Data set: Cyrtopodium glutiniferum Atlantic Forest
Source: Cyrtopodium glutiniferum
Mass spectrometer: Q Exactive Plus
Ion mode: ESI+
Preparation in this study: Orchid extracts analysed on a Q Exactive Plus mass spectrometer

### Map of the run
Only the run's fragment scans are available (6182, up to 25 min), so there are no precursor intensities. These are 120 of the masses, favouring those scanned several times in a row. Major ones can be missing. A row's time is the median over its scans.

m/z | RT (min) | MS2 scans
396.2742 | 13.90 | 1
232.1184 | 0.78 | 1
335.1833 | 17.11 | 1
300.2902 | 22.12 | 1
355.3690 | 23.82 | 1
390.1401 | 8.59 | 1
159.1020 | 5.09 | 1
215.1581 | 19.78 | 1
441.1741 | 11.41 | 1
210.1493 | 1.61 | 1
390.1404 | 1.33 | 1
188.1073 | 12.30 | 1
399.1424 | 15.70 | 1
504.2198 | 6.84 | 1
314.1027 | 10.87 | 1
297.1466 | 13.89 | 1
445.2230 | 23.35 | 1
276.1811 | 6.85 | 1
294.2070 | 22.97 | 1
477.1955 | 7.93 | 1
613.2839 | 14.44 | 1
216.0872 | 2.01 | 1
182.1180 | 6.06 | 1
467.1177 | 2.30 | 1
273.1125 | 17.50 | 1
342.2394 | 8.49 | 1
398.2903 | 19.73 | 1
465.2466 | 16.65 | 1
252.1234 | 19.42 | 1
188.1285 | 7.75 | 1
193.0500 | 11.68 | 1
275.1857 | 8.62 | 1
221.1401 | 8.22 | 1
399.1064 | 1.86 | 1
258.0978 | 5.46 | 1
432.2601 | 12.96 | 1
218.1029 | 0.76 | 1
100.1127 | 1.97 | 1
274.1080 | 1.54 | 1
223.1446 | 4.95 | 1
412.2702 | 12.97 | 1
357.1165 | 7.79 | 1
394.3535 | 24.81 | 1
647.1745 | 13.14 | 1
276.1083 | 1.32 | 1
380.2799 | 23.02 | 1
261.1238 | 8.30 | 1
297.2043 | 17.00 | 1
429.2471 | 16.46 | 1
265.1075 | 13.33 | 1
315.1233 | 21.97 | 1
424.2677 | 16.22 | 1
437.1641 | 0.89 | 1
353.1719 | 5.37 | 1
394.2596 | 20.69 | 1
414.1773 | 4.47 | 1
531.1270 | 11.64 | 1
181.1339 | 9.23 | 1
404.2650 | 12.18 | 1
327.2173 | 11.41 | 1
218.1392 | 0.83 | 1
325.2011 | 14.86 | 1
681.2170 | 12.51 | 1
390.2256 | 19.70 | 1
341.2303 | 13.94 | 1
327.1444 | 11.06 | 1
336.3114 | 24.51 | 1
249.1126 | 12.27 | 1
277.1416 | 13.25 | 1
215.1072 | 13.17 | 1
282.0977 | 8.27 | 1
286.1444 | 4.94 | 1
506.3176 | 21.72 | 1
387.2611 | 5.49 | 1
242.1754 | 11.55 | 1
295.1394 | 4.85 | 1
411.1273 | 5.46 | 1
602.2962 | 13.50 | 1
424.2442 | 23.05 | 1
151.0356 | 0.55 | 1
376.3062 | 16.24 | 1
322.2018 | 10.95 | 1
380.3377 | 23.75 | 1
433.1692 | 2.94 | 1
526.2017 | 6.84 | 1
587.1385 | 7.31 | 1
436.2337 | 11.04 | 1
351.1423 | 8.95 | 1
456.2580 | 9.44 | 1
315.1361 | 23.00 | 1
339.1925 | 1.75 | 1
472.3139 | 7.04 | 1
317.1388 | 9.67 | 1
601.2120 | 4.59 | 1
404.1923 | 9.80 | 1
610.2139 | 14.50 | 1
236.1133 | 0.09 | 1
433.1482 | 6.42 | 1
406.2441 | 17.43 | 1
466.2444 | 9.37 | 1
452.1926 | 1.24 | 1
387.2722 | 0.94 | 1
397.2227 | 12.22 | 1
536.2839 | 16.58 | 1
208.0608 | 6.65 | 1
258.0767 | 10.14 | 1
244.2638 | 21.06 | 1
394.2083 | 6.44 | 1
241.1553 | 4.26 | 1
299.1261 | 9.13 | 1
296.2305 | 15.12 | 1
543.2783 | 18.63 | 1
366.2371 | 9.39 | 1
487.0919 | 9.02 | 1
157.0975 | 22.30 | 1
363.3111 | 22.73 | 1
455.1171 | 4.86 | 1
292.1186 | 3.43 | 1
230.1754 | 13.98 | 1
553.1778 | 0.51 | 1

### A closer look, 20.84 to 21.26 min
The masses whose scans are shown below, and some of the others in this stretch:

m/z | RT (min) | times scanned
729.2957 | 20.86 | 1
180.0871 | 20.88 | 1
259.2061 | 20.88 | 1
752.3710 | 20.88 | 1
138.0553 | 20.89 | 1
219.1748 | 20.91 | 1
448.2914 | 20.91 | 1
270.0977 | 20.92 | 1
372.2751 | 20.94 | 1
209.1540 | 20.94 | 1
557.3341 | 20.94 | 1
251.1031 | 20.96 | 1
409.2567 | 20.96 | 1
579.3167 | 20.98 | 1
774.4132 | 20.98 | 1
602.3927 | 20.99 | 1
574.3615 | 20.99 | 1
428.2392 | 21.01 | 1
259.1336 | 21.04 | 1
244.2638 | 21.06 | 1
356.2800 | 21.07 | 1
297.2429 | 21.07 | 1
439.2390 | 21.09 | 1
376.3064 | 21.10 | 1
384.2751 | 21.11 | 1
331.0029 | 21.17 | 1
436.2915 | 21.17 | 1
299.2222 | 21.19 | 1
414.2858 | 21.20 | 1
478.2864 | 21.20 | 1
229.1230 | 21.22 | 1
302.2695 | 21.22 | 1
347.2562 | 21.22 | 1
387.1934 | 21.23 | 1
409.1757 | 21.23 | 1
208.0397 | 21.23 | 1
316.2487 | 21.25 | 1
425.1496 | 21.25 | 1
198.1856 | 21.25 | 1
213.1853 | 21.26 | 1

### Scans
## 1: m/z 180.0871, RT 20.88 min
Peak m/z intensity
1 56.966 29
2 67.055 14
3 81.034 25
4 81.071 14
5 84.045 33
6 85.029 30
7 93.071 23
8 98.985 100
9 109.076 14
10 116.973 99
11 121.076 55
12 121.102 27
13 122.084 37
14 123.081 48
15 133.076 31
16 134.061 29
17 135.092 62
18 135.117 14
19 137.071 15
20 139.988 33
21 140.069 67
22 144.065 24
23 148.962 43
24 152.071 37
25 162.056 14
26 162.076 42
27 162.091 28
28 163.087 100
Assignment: Neutral losses: H2O to 162.076, 2 H2O to 144.065. Ion C6H14NO5+, likely [M+H]+ of C6H13NO5; structure open. Much of the strong signal is not assigned to this ion.

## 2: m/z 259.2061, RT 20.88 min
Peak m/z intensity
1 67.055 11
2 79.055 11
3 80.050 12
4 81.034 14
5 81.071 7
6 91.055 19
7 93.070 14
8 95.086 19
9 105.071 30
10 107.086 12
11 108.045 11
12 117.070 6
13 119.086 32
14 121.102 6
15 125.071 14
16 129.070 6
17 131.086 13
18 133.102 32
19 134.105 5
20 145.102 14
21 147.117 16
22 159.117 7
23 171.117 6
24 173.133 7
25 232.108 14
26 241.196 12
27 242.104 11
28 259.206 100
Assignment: Fragments: 133.102 C10H13+, 119.086 C9H11+. Ion formula C18H27O+; adduct and structure open.

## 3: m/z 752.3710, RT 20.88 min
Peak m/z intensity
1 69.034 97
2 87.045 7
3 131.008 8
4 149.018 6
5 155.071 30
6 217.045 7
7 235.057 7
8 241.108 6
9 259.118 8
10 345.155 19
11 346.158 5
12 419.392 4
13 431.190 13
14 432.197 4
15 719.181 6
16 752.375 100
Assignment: Ion C34H58NO17+, likely [M+NH4]+ of C34H54O17; structure open. Likely class: Carboxylic acids and derivatives.
Possible structures for C34H54O17 [M+NH4]+ (probability):
CCOC(=O)CC(C)OC(=O)CC(C)OC(=O)CC(C)OC(=O)CC(C)OC(=O)CC(C)OC(=O)CC(C)OC(=O)CC(C)OC(=O)CC(C)O (in silico) (0.22)
not listed (0.78)

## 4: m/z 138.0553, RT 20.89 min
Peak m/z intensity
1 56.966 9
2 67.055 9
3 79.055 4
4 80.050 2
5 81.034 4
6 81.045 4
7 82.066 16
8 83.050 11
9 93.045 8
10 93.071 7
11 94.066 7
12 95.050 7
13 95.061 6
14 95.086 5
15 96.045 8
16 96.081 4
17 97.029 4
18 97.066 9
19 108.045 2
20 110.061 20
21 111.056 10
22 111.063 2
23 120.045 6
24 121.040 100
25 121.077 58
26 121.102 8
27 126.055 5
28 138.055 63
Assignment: Neutral losses: CO to 110.061. Peaks explained: 110.061 C6H8NO+, 83.050 C5H7O+, 82.066 C5H8N+. Best ion formula, uncertain: C7H8NO2+. Much of the strong signal is not assigned to this ion.

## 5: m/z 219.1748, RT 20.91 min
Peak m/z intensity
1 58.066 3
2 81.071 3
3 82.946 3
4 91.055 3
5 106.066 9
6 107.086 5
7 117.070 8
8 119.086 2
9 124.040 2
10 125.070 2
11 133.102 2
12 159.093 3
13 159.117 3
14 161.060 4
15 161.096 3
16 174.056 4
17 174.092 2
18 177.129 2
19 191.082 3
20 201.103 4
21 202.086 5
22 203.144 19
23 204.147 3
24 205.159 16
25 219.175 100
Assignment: Neutral losses: C3H6 to 177.129. Ion formula C15H23O+; adduct and structure open. This scan alone may not settle the call.

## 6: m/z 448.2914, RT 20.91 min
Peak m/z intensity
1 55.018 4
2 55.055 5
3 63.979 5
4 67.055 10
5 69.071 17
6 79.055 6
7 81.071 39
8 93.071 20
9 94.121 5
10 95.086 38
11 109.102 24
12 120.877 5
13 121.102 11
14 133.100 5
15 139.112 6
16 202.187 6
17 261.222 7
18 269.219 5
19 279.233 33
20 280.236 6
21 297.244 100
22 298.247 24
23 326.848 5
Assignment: Ion C22H42NO8+, likely [M+NH4]+ of C22H38O8; structure open.

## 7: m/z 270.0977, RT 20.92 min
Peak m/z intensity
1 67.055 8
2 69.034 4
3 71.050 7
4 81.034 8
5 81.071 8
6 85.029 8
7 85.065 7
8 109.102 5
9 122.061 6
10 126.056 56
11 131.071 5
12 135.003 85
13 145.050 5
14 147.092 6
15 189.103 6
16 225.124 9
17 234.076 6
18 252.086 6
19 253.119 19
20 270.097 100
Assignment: Fragments with one fitting formula: 126.056 C6H8NO2+, 85.029 C4H5O2+, 81.071 C6H9+, 81.034 C5H5O+, 67.055 C5H7+.

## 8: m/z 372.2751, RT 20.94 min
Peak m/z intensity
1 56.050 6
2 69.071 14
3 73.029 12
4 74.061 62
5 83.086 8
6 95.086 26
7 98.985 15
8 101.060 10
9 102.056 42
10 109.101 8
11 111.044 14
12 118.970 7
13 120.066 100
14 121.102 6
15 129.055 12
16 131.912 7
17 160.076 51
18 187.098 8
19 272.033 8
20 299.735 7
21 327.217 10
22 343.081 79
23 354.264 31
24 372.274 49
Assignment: Peaks explained: 160.076 C10H10NO+, 120.066 C4H10NO3+, 102.056 C4H8NO2+, 74.061 C3H8NO+. [M+H]+ of C20H37NO5; a weak lead is (3-oxohexadecanoyl)homoserine, CCCCCCCCCCCCCC(=O)CC(=O)NC(CCO)C(=O)O or something close to it. Likely class: Carboxylic acids and derivatives.

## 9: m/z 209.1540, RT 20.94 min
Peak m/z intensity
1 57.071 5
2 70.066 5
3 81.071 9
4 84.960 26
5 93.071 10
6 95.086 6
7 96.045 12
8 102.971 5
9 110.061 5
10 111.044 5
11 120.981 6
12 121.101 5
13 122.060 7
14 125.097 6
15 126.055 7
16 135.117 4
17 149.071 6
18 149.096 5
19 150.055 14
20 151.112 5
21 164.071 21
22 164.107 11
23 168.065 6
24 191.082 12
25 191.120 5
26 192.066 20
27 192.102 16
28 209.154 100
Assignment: Fragments with one fitting formula: 125.097 C8H13O+, 121.101 C9H13+, 111.044 C6H7O2+, 95.086 C7H11+, 93.071 C7H9+.

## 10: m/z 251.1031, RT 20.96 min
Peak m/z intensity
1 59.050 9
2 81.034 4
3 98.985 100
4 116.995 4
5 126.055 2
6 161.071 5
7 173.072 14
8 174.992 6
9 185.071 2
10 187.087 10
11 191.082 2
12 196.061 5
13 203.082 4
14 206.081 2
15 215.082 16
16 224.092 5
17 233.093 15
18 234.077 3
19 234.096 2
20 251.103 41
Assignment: Neutral losses: H2O to 233.093, 2 H2O to 215.082. Assigned product ions: 233.093 C12H13N2O3+, 215.082 C12H11N2O2+, 173.072 C10H9N2O+. Best ion formula, uncertain: C12H15N2O4+. Much of the strong signal is not assigned to this ion.

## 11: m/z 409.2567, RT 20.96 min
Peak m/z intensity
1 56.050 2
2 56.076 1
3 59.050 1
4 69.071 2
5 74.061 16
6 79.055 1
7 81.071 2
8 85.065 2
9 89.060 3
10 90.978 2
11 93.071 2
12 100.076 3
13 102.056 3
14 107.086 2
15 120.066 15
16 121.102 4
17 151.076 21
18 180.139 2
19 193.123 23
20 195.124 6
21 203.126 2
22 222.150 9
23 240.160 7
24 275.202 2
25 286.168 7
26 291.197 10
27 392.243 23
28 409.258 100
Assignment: Fragments with one fitting formula: 121.102 C9H13+, 120.066 C4H10NO3+, 100.076 C5H10NO+, 89.060 C4H9O2+, 74.061 C3H8NO+.

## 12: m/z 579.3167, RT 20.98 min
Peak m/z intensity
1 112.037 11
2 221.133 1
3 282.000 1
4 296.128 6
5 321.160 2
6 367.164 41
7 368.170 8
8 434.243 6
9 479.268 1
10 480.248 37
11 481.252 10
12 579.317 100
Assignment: Best ion formula, uncertain: C30H44N4NaO6+.

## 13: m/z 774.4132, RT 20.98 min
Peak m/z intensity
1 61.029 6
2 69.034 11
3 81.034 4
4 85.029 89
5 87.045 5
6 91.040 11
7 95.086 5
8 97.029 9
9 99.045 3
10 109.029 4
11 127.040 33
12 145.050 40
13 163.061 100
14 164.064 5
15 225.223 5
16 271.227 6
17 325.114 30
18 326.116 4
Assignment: Ion C34H64NO18+, likely [M+NH4]+ of C34H60O18; structure open.

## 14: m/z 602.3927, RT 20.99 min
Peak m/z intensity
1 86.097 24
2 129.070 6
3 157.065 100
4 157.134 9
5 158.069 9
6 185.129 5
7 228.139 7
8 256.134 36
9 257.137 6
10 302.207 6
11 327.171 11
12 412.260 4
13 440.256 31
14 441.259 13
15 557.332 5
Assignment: Fragments with one fitting formula: 157.065 C11H9O+, 129.070 C10H9+, 86.097 C5H12N+. Possible markers: 86.097 (leucine or isoleucine immonium).

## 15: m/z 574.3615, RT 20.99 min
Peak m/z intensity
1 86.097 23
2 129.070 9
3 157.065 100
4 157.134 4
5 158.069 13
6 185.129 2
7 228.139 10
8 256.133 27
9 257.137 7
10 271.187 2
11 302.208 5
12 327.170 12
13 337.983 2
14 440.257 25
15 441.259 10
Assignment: Assigned product ions: 440.257 C25H34N3O4+, 157.134 C8H17N2O+, 157.065 C11H9O+, 129.070 C10H9+, 86.097 C5H12N+. [M+NH4]+ of C30H44N4O6; a weak lead is Turnagainolide B, CCC(C)C1NC(=O)C(C)NC(=O)C(C(C)C)NC(=O)CC(C=Cc2ccccc2)OC(=O)C(C(C)C)NC1=O or something close to it.

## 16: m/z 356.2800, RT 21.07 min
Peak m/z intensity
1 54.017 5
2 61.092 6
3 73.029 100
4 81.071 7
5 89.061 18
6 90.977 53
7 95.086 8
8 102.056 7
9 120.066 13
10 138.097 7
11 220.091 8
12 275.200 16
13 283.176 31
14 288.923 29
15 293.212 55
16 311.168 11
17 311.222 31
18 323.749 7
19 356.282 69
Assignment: Peaks explained: 293.212 C18H29O3+, 120.066 C4H10NO3+, 102.056 C4H8NO2+, 95.086 C7H11+, 81.071 C6H9+, 73.029 C3H5O2+. Ion formula C20H38NO4+; adduct and structure open.

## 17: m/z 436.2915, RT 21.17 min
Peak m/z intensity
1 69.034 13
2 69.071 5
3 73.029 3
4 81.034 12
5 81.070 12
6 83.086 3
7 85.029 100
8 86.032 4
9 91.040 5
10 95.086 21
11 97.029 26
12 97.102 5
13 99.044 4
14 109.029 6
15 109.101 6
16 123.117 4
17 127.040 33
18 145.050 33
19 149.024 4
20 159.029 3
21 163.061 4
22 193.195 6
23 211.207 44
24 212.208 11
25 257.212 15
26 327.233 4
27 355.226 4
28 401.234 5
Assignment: Ion C21H42NO8+, likely [M+NH4]+ of C21H38O8; structure open.

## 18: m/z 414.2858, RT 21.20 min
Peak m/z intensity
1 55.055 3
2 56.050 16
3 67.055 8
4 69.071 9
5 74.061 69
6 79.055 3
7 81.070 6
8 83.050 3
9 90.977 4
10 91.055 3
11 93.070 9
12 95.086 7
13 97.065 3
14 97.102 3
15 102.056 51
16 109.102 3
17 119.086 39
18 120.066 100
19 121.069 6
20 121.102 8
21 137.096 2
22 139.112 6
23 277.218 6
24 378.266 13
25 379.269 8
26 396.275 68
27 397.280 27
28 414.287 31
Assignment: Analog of FA 16:1 amide of homoserine; mass difference +58.0055, +C2H2O2. 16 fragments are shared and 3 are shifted. Ion C22H40NO6+, neutral C22H39NO6. The link is tentative.

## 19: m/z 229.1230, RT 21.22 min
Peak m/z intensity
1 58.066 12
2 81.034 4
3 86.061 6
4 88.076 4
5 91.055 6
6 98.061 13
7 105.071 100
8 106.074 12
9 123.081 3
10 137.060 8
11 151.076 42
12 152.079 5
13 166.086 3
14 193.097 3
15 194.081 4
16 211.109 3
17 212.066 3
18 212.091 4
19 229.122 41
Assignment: Ion C15H17O2+, likely [M+H]+ of C15H16O2; structure open. Likely class: Stilbenes.
Possible structures for C15H16O2 [M+H]+ (probability):
COc1cc(O)cc(CCc2ccccc2)c1 (0.29)
not listed (0.71)

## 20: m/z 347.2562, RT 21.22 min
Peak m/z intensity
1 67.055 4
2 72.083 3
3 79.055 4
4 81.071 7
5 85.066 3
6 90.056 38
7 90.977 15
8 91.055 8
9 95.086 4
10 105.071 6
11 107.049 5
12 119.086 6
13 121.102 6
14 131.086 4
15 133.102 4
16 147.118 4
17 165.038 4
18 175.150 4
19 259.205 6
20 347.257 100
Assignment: Fragments with one fitting formula: 119.086 C9H11+, 105.071 C8H9+, 91.055 C7H7+, 90.056 C3H8NO2+, 81.071 C6H9+. Possible markers: 91.055 (benzyl or tropylium).

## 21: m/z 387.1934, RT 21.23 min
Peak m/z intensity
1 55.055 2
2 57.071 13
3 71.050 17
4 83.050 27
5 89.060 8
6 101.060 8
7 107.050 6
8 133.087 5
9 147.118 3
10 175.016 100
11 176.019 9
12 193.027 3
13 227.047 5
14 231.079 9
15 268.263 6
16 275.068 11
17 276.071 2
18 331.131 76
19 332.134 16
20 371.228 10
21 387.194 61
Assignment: Neutral losses: C4H8 to 331.131. Fragments: 331.131 C17H19N2O5+, 275.068 C13H11N2O5+, 101.060 C5H9O2+, 83.050 C5H7O+, 71.050 C4H7O+, 57.071 C4H9+. Best ion formula, uncertain: C21H27N2O5+.

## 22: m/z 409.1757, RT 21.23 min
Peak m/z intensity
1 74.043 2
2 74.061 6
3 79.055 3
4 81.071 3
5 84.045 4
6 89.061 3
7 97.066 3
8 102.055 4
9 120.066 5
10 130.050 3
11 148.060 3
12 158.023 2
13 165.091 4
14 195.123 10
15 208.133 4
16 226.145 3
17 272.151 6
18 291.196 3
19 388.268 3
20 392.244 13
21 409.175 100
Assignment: Best ion formula, uncertain: C21H26N2NaO5+. Another ion of the same compound would help confirm this.

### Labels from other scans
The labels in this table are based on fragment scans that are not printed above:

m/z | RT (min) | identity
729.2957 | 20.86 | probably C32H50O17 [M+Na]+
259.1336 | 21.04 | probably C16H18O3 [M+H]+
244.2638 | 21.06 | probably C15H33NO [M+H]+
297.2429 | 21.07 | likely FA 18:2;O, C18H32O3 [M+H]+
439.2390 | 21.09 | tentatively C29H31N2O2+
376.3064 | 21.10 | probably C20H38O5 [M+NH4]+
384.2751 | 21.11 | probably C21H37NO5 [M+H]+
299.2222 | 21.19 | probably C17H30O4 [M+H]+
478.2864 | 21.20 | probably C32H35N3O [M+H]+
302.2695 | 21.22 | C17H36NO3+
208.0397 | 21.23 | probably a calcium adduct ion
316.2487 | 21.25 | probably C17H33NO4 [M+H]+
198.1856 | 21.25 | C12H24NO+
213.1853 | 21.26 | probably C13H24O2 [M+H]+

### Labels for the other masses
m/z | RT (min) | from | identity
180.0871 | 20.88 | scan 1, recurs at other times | probably C6H13NO5 [M+H]+ (the spectrum may be mixed) (perhaps background, or a peak's tail)
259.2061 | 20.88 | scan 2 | C18H27O+
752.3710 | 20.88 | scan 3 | probably C34H54O17 [M+NH4]+
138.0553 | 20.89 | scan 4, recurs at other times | tentatively C7H8NO2+ (the spectrum may be mixed) (perhaps background, or a peak's tail)
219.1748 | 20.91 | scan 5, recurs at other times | probably C15H23O+ (perhaps background, or a peak's tail)
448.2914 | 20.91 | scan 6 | probably C22H38O8 [M+NH4]+
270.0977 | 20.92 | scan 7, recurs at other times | unknown (perhaps background, or a peak's tail)
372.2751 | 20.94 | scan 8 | tentatively (3-oxohexadecanoyl)homoserine or an isomer, C20H37NO5 [M+H]+
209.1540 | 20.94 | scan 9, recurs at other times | unknown (perhaps background, or a peak's tail)
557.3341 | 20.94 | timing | probably [M+H]+ of the molecule that gives 574.3615 (tentatively Turnagainolide B or an isomer)
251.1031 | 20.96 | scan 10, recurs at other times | tentatively C12H15N2O4+ (the spectrum may be mixed) (perhaps background, or a peak's tail)
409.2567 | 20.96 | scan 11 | unknown
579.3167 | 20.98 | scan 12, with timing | probably [M+Na]+ of the molecule that gives 574.3615 (tentatively Turnagainolide B or an isomer)
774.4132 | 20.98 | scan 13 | probably C34H60O18 [M+NH4]+
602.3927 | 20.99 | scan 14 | unknown
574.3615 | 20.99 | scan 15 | tentatively Turnagainolide B or an isomer, C30H44N4O6 [M+NH4]+
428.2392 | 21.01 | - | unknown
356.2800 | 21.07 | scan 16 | C20H38NO4+
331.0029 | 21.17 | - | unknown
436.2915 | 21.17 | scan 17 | probably C21H38O8 [M+NH4]+
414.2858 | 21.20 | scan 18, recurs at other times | C22H40NO6+ (perhaps background, or a peak's tail)
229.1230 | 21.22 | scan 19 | probably C15H16O2 [M+H]+
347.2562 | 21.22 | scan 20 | unknown
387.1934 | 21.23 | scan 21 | tentatively C21H27N2O5+
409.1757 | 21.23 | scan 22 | tentatively C21H26N2NaO5+
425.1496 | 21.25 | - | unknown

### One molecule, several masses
- At 20.99 min, 3 masses probably come from one molecule, tentatively Turnagainolide B or an isomer (C30H44N4O6): 574.3615 [M+NH4]+, 557.3341 [M+H]+ and 579.3167 [M+Na]+.